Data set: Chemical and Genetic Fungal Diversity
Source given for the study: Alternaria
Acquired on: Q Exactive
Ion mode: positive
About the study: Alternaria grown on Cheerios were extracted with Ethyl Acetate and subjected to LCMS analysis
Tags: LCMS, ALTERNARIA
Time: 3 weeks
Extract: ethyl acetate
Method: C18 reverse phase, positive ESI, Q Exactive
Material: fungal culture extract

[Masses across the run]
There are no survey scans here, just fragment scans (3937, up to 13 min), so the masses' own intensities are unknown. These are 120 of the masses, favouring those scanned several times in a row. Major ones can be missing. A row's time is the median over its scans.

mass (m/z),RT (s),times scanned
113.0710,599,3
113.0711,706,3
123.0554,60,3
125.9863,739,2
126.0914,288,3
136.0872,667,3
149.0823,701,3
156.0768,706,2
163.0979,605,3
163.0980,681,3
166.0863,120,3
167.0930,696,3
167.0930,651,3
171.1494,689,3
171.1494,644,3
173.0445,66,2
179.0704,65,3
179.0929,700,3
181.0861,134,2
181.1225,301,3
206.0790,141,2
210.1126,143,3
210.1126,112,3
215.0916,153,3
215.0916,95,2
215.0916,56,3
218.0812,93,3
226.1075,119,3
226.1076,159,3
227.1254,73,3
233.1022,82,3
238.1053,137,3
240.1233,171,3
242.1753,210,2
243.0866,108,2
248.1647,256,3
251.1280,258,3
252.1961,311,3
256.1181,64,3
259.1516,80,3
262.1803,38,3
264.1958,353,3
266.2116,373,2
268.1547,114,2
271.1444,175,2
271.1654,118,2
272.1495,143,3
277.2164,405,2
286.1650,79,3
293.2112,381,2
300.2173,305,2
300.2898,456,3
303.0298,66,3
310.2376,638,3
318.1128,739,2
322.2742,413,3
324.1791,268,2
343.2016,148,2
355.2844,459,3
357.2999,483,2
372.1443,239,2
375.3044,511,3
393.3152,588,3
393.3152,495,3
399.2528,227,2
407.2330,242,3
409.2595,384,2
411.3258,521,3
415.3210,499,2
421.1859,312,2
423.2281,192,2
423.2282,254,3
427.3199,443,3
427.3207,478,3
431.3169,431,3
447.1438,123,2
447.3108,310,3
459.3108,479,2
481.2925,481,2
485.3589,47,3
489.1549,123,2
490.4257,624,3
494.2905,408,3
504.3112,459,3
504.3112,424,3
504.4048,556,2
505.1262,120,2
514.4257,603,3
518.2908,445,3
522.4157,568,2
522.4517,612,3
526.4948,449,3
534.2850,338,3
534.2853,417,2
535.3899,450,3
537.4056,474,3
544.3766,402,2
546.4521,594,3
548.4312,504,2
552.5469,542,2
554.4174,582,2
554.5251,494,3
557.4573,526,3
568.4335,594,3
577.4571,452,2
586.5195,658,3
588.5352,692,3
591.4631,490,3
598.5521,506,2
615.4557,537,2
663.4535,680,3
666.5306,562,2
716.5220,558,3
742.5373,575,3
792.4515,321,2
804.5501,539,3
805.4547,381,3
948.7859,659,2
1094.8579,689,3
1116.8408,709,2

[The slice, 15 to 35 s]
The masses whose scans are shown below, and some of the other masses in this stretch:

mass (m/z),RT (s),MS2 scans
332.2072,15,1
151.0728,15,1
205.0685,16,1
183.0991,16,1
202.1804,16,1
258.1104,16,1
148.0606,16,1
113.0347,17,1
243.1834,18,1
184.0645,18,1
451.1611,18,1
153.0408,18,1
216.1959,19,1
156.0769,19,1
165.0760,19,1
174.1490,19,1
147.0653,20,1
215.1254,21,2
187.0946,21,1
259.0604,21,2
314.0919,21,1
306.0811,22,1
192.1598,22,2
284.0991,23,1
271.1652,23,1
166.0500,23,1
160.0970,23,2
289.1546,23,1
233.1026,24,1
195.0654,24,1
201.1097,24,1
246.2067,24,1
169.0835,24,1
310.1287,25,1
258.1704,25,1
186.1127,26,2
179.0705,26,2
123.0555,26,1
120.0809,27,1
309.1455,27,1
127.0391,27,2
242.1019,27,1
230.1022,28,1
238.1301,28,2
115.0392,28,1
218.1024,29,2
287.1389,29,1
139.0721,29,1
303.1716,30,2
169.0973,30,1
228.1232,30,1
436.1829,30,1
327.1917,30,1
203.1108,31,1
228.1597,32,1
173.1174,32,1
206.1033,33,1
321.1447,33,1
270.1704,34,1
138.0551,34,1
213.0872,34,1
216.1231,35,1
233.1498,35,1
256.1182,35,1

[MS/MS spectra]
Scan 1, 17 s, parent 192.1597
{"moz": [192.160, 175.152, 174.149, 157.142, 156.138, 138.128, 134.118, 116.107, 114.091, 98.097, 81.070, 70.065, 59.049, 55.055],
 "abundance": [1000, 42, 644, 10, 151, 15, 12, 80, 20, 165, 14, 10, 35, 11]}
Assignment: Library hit: Triisopropanolamine; C9H21NO3; [M+H]+; CC(O)CN(CC(C)O)CC(C)O.
Peak assignments: 59.049 = C3H7O+; 81.070 = C6H9+; 98.097 = C6H12N+; 114.091 = C6H12NO+; 116.107 = C6H14NO+; 138.128 = C9H16N+; 156.138 = C9H18NO+; 174.149 = C9H20NO2+; 192.160 = C9H22NO3+ (precursor)

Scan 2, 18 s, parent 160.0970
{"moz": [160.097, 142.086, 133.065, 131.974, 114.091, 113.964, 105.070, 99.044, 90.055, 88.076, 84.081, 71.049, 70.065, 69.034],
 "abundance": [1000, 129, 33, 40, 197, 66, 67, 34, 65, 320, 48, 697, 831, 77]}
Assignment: Ion formula C7H14NO3+; adduct and structure open. Confidence 1.00.
Peak assignments: 69.034 = C4H5O+; 70.065 = C4H8N+; 71.049 = C4H7O+; 84.081 = C5H10N+; 88.076 = C4H10NO+; 90.055 = C3H8NO2+; 99.044 = C5H7O2+; 114.091 = C6H12NO+; 142.086 = C7H12NO2+; 160.097 = C7H14NO3+ (precursor)

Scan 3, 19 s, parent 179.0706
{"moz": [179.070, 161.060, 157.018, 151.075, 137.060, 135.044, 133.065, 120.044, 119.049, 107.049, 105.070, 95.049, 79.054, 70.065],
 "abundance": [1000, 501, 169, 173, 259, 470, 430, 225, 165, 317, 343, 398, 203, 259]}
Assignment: Mass differences fit H2O to 161.060, C2H2O to 137.060, CH2O2 to 133.065, C2H2O3 to 105.070. Fragments with one fitting formula: 151.075 C9H11O2+, 107.049 C7H7O+, 105.070 C8H9+, 95.049 C6H7O+, 79.054 C6H7+, 70.065 C4H8N+. Possible markers: 70.065 (proline immonium).

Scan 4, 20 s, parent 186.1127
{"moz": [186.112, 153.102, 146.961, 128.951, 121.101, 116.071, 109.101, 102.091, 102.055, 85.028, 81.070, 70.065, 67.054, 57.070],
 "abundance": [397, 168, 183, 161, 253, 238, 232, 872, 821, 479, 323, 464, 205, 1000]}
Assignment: Likely formula C9H15NO3 ([M+H]+, ion C9H16NO3+). Confidence 0.81.
Ranked candidates for C9H15NO3 [M+H]+: CC(=O)CC(=O)NC(=O)CC(C)C (in silico): 7%; 2-methyl-N-(3-oxobutanoyl)butanamide, CCC(C)C(=O)NC(=O)CC(C)=O: 6%; N-(3-oxobutanoyl)pentanamide, CCCCC(=O)NC(=O)CC(C)=O: 4%; other: 83%
Peak assignments: 57.070 = C4H9+; 67.054 = C5H7+; 70.065 = C4H8N+; 81.070 = C6H9+; 85.028 = C4H5O2+; 102.055 = C4H8NO2+; 102.091 = C5H12NO+; 109.101 = C8H13+; 116.071 = C5H10NO2+; 186.112 = C9H16NO3+ (precursor)

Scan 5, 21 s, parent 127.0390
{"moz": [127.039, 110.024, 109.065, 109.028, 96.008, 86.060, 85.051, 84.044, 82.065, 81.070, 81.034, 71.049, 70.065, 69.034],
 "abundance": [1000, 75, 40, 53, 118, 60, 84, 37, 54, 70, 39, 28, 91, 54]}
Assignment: Mass differences fit H2O to 109.028, CH2O2 to 81.034. Fragments with one fitting formula: 109.028 C6H5O2+, 96.008 C4H2NO2+, 81.034 C5H5O+, 71.049 C4H7O+, 69.034 C4H5O+.

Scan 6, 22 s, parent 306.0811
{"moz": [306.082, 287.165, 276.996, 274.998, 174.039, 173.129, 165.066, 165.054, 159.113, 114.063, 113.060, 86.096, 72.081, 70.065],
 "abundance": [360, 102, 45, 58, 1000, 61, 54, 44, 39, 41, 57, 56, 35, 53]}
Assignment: [M+Na]+ of C10H13N5O5; probably Guanosine, Nc1nc2c(ncn2C2OC(CO)C(O)C2O)c(=O)[nH]1 or a near isomer. Confidence 0.71.
Ranked candidates for C10H13N5O5 [M+Na]+: Guanosine, Nc1nc2c(ncn2C2OC(CO)C(O)C2O)c(=O)[nH]1: 36%; other: 64%
Peak assignments: 70.065 = C4H8N+; 113.060 = C6H9O2+; 165.066 = C8H9N2O2+; 174.039 = C5H5N5NaO+; 306.082 = C10H13N5NaO5+ (precursor)

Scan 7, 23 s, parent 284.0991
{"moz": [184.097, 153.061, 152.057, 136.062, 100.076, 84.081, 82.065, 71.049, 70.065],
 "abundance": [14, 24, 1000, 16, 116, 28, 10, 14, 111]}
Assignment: Comes out with scan 6, and together they fit one molecule, C10H13N5O5, as [M+Na]+ there and [M+H]+ here. Tentatively Guanosine, Nc1nc2c(ncn2C2OC(CO)C(O)C2O)c(=O)[nH]1 (C10H13N5O5, [M+H]+). Confidence 0.64.
Ranked candidates for C10H13N5O5 [M+H]+: Guanosine, Nc1nc2c(ncn2C2OC(CO)C(O)C2O)c(=O)[nH]1: 64%; other: 36%
Peak assignments: 70.065 = C4H8N+; 100.076 = C5H10NO+; 152.057 = C5H6N5O+

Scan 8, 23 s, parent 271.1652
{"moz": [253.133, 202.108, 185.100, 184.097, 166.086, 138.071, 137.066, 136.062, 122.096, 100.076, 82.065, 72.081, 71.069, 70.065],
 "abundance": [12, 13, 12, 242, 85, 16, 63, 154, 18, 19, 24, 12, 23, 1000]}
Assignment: Ion formula probably C13H23N2O4+. Confidence 0.60.
Peak assignments: 70.065 = C4H8N+; 166.086 = C9H12NO2+; 184.097 = C9H14NO3+

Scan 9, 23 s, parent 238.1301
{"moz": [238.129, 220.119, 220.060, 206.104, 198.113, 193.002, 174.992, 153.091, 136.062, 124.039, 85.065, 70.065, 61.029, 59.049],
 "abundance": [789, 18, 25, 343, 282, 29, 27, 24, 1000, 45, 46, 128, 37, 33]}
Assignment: Likely formula C10H15N5O2 ([M+H]+, ion C10H16N5O2+). Confidence 0.92.
Peak assignments: 70.065 = C4H8N+; 85.065 = C5H9O+; 124.039 = C6H6NO2+; 136.062 = C5H6N5+; 206.104 = C9H12N5O+; 238.129 = C10H16N5O2+ (precursor)

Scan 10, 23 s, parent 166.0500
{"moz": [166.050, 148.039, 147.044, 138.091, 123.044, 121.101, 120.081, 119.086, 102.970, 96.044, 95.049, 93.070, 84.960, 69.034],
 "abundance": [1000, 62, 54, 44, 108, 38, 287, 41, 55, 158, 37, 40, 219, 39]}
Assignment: Ion formula C8H8NO3+; adduct and structure open. A better scan would help confirm this.

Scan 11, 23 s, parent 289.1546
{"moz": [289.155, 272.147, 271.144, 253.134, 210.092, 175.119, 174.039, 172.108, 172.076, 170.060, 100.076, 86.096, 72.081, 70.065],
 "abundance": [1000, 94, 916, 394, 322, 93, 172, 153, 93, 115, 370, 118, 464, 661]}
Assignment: Likely formula C16H20N2O3 ([M+H]+, ion C16H21N2O3+). Confidence 0.90.
Peak assignments: 70.065 = C4H8N+; 72.081 = C4H10N+; 86.096 = C5H12N+; 100.076 = C5H10NO+; 170.060 = C11H8NO+; 172.076 = C11H10NO+; 210.092 = C14H12NO+; 253.134 = C16H17N2O+; 271.144 = C16H19N2O2+; 289.155 = C16H21N2O3+ (precursor)

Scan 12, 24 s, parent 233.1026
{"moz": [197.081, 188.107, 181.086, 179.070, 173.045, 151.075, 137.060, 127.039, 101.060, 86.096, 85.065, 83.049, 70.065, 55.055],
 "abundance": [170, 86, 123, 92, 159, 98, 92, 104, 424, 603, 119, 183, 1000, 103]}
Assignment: Mass differences fit 2 H2O to 197.081, C5H8O4 to 101.060. Fragments with one fitting formula: 173.045 C7H9O5+, 127.039 C6H7O3+, 101.060 C5H9O2+, 86.096 C5H12N+, 85.065 C5H9O+, 83.049 C5H7O+, 70.065 C4H8N+, 55.055 C4H7+. Possible markers: 86.096 (leucine or isoleucine immonium), 70.065 (proline immonium).

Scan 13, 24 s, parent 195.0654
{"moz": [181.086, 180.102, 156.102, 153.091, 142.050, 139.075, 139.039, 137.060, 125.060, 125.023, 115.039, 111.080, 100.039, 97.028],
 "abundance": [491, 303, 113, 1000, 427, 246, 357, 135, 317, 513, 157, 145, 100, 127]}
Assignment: Likely formula C10H10O4 ([M+H]+, ion C10H11O4+). Some main peaks are unassigned, so the spectrum may be mixed.

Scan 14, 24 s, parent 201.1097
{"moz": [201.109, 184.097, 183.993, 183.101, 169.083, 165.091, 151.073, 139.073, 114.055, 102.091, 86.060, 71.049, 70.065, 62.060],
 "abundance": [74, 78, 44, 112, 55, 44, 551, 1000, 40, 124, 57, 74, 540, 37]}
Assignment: Likely formula C6H12N6O2 ([M+H]+, ion C6H13N6O2+). A better scan would help confirm this. Confidence 0.76.
Ranked candidates for C6H12N6O2 [M+H]+: COCNc1nc(N)nc(NCO)n1: 17%; other: 83%

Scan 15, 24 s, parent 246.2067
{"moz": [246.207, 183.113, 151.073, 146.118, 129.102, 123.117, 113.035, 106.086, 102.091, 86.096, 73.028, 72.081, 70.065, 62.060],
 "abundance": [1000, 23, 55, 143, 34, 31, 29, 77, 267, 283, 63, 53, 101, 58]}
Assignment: Ion formula probably C13H28NO3+. Confidence 0.81.
Ranked candidates for C13H27NO3 [M+H]+: CC1(C)CC(O)CC(C)(C)N1CCOCCO (in silico): 7%; CC(C)(O)CON1C(C)(C)CC(O)CC1(C)C: 4%; other: 89%
Peak assignments: 62.060 = C2H8NO+; 70.065 = C4H8N+; 72.081 = C4H10N+; 73.028 = C3H5O2+; 86.096 = C5H12N+; 102.091 = C5H12NO+; 106.086 = C4H12NO2+; 123.117 = C9H15+; 146.118 = C7H16NO2+; 246.207 = C13H28NO3+ (precursor)

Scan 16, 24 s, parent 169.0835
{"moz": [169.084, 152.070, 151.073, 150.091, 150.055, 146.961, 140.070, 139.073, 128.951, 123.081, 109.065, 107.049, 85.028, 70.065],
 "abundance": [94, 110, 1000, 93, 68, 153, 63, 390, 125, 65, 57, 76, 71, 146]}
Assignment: Ion formula probably C5H9N6O+. Another ion of the same compound would help confirm this. Confidence 0.72.

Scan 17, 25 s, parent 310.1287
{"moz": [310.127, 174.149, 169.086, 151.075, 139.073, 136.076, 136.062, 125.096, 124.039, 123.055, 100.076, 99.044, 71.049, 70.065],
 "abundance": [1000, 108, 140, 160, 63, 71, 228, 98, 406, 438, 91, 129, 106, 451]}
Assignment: Ion formula probably C15H20NO6+. Confidence 0.69.
Peak assignments: 70.065 = C4H8N+; 71.049 = C4H7O+; 99.044 = C5H7O2+; 100.076 = C5H10NO+; 124.039 = C6H6NO2+; 125.096 = C8H13O+; 136.076 = C8H10NO+; 151.075 = C9H11O2+; 169.086 = C9H13O3+; 310.127 = C15H20NO6+ (precursor)

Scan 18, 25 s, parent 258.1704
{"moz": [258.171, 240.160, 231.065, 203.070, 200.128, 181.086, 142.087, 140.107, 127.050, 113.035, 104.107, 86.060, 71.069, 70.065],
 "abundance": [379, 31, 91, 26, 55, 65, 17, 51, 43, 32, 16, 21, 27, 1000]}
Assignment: Ion formula probably C13H24NO4+. Confidence 0.65.
Peak assignments: 70.065 = C4H8N+; 140.107 = C8H14NO+; 181.086 = C10H13O3+; 200.128 = C10H18NO3+; 258.171 = C13H24NO4+ (precursor)

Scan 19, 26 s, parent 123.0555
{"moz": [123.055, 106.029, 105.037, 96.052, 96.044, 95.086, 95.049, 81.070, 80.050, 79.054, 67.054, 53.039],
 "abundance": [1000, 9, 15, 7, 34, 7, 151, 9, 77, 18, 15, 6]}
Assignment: Ion formula C6H7N2O+; adduct and structure open.

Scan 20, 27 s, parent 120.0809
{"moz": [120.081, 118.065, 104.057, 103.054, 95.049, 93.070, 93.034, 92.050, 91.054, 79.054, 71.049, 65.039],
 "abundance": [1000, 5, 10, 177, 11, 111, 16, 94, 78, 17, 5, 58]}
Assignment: Ion formula C8H10N+; adduct and structure open. Confidence 1.00.
Peak assignments: 65.039 = C5H5+; 79.054 = C6H7+; 91.054 = C7H7+; 92.050 = C6H6N+; 93.070 = C7H9+; 103.054 = C8H7+; 120.081 = C8H10N+ (precursor)

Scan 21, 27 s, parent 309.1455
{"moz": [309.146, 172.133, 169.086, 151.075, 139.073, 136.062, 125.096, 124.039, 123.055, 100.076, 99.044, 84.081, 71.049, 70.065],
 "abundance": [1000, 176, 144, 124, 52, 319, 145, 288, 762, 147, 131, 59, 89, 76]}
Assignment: Fragments with one fitting formula: 172.133 C9H18NO2+, 169.086 C9H13O3+, 136.062 C5H6N5+, 125.096 C8H13O+, 124.039 C6H6NO2+, 123.055 C6H7N2O+, 100.076 C5H10NO+, 99.044 C5H7O2+, 84.081 C5H10N+, 71.049 C4H7O+, 70.065 C4H8N+. Possible markers: 136.062 (protonated adenine).

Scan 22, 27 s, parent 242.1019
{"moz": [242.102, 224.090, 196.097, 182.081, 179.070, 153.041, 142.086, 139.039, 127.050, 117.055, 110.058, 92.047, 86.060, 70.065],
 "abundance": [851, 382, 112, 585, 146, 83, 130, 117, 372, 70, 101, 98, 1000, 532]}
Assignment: Mass differences fit CH2O2 to 196.097, C2H4O2 to 182.081. Tentative formulas, best first: C11H16NO5+ 0.85. The first would be C11H15NO5 as [M+H]+. Under C11H16NO5+: fragment formulas: 196.097 C10H14NO3+, 182.081 C9H12NO3+, 179.070 C10H11O3+, 142.086 C7H12NO2+, 139.039 C7H7O3+, 117.055 C5H9O3+, 86.060 C4H8NO+, 70.065 C4H8N+.

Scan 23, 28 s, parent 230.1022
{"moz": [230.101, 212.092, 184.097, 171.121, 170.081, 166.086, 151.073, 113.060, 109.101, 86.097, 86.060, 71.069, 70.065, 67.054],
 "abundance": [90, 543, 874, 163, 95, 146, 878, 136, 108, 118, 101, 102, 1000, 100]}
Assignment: Likely formula C10H15NO5 ([M+H]+, ion C10H16NO5+). Confidence 0.89.
Peak assignments: 67.054 = C5H7+; 70.065 = C4H8N+; 86.060 = C4H8NO+; 86.097 = C5H12N+; 109.101 = C8H13+; 113.060 = C6H9O2+; 166.086 = C9H12NO2+; 170.081 = C8H12NO3+; 184.097 = C9H14NO3+; 212.092 = C10H14NO4+; 230.101 = C10H16NO5+ (precursor)

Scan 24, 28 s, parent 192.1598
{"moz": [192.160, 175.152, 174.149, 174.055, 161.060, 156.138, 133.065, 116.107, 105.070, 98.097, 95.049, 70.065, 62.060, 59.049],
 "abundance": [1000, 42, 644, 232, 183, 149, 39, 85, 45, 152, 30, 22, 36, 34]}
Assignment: Likely formula C9H21NO3 ([M+H]+, ion C9H22NO3+). Confidence 0.96.
Ranked candidates for C9H21NO3 [M+H]+: Triisopropanolamine, CC(O)CN(CC(C)O)CC(C)O: 25%; 1-[2-hydroxypropan-2-yl(1-hydroxypropyl)amino]propan-1-ol, CCC(O)N(C(O)CC)C(C)(C)O: 4%; other: 71%
Peak assignments: 59.049 = C3H7O+; 62.060 = C2H8NO+; 95.049 = C6H7O+; 98.097 = C6H12N+; 105.070 = C8H9+; 116.107 = C6H14NO+; 156.138 = C9H18NO+; 174.149 = C9H20NO2+; 192.160 = C9H22NO3+ (precursor)

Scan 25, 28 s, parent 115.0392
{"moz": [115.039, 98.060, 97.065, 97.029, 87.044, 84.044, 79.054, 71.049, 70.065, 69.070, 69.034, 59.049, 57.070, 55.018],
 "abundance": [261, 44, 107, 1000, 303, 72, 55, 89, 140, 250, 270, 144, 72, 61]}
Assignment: Mass differences fit H2O to 97.029, CO to 87.044, CH2O2 to 69.034. Fragments with one fitting formula: 97.029 C5H5O2+, 87.044 C4H7O2+, 71.049 C4H7O+, 69.034 C4H5O+, 59.049 C3H7O+, 55.018 C3H3O+.

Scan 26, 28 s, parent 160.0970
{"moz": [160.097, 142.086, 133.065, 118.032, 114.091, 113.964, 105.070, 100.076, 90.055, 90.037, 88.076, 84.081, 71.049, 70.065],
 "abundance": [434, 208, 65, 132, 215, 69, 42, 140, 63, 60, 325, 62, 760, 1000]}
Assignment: Likely formula C7H13NO3 ([M+H]+, ion C7H14NO3+). Confidence 0.82.
Peak assignments: 70.065 = C4H8N+; 71.049 = C4H7O+; 84.081 = C5H10N+; 88.076 = C4H10NO+; 90.055 = C3H8NO2+; 100.076 = C5H10NO+; 114.091 = C6H12NO+; 142.086 = C7H12NO2+; 160.097 = C7H14NO3+ (precursor)

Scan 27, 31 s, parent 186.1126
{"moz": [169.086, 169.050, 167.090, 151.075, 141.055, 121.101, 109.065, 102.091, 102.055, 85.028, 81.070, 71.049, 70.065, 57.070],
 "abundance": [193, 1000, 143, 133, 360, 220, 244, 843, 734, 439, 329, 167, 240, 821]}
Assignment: Likely formula C9H15NO3 ([M+H]+, ion C9H16NO3+). A better scan would help confirm this. Confidence 0.89.
Peak assignments: 57.070 = C4H9+; 70.065 = C4H8N+; 71.049 = C4H7O+; 81.070 = C6H9+; 85.028 = C4H5O2+; 102.055 = C4H8NO2+; 102.091 = C5H12NO+; 109.065 = C7H9O+; 141.055 = C7H9O3+; 151.075 = C9H11O2+; 169.086 = C9H13O3+

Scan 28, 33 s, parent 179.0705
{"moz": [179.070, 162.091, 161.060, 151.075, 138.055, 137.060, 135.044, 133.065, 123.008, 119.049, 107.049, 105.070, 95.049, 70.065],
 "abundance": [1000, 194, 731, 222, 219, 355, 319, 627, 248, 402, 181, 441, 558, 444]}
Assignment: Mass differences fit H2O to 161.060, CH2O2 to 133.065, C2H4O2 to 119.049, C2H2O3 to 105.070. Fragments with one fitting formula: 151.075 C9H11O2+, 138.055 C7H8NO2+, 137.060 C8H9O2+, 107.049 C7H7O+, 105.070 C8H9+, 95.049 C6H7O+, 70.065 C4H8N+. Possible markers: 70.065 (proline immonium).

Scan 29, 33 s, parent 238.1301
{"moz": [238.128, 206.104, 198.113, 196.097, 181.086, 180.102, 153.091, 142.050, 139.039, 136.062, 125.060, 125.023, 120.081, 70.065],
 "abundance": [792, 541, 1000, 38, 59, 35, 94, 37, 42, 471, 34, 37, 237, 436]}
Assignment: Mass differences fit CH4O to 206.104. Fragments with one fitting formula: 136.062 C5H6N5+, 120.081 C8H10N+, 70.065 C4H8N+. Possible markers: 136.062 (protonated adenine), 120.081 (phenylalanine immonium), 70.065 (proline immonium).

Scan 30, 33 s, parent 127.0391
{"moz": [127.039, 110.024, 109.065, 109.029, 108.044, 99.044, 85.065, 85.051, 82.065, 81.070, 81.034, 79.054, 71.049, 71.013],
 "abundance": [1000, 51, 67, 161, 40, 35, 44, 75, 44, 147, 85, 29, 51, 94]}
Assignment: Ion formula C6H7O3+; adduct and structure open.

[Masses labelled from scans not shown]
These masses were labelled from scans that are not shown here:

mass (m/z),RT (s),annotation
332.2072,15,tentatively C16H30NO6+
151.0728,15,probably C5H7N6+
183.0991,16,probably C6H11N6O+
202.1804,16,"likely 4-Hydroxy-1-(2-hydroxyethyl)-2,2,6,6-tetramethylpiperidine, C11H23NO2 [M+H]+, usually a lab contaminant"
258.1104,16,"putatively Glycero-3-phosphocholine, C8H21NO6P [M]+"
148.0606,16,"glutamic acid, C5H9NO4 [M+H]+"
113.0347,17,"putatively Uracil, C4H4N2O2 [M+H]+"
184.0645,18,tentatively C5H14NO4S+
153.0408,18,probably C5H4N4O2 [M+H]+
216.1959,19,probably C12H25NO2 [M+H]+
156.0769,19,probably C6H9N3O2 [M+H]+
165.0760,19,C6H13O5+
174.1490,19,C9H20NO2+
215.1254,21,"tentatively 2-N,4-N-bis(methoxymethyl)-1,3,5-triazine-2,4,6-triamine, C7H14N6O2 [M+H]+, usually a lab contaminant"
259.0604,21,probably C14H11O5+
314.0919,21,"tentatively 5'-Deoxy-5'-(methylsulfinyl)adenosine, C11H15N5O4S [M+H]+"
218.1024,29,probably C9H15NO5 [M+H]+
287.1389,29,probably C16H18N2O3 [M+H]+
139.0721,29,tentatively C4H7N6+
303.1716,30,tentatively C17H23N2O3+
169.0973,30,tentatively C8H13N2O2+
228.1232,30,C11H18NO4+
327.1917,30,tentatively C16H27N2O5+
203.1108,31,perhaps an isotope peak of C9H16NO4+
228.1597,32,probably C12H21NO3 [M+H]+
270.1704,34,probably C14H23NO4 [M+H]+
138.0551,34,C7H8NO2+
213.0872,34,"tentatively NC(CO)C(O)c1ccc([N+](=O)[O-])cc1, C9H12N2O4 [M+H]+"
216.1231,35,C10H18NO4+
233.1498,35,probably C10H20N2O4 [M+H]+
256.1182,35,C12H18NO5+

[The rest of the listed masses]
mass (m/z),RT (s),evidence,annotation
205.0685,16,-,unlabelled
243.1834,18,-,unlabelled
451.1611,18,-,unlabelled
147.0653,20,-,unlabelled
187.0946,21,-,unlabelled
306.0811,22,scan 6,"likely Guanosine or an isomer, C10H13N5O5 [M+Na]+"
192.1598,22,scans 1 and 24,"putatively Triisopropanolamine, C9H21NO3 [M+H]+, usually a lab contaminant"
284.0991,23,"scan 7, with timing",probably [M+H]+ of the molecule that gives 306.0811 (likely Guanosine or an isomer)
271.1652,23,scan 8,tentatively C13H23N2O4+
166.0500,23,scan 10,probably C8H8NO3+
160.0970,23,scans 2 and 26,probably C7H13NO3 [M+H]+
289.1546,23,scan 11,probably C16H20N2O3 [M+H]+
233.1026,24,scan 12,unlabelled
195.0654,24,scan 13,probably C10H10O4 [M+H]+ (the spectrum may be mixed)
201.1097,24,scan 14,probably C6H12N6O2 [M+H]+
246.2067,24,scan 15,tentatively C13H28NO3+
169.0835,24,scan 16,tentatively C5H9N6O+
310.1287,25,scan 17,tentatively C15H20NO6+
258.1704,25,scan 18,tentatively C13H24NO4+
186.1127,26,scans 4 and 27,probably C9H15NO3 [M+H]+
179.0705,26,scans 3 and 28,unlabelled
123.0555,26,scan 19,probably C6H7N2O+
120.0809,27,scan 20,C8H10N+
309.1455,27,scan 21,unlabelled
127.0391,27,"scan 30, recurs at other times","probably C6H7O3+ (perhaps background, or a peak's tail)"
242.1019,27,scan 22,unlabelled
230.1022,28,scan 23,probably C10H15NO5 [M+H]+
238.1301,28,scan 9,probably C10H15N5O2 [M+H]+
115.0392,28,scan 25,unlabelled
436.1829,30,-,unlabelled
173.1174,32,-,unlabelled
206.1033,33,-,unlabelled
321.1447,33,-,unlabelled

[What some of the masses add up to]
- At 22 s, 2 masses probably come from one molecule, likely Guanosine or an isomer (C10H13N5O5): 306.0811 [M+Na]+ and 284.0991 [M+H]+.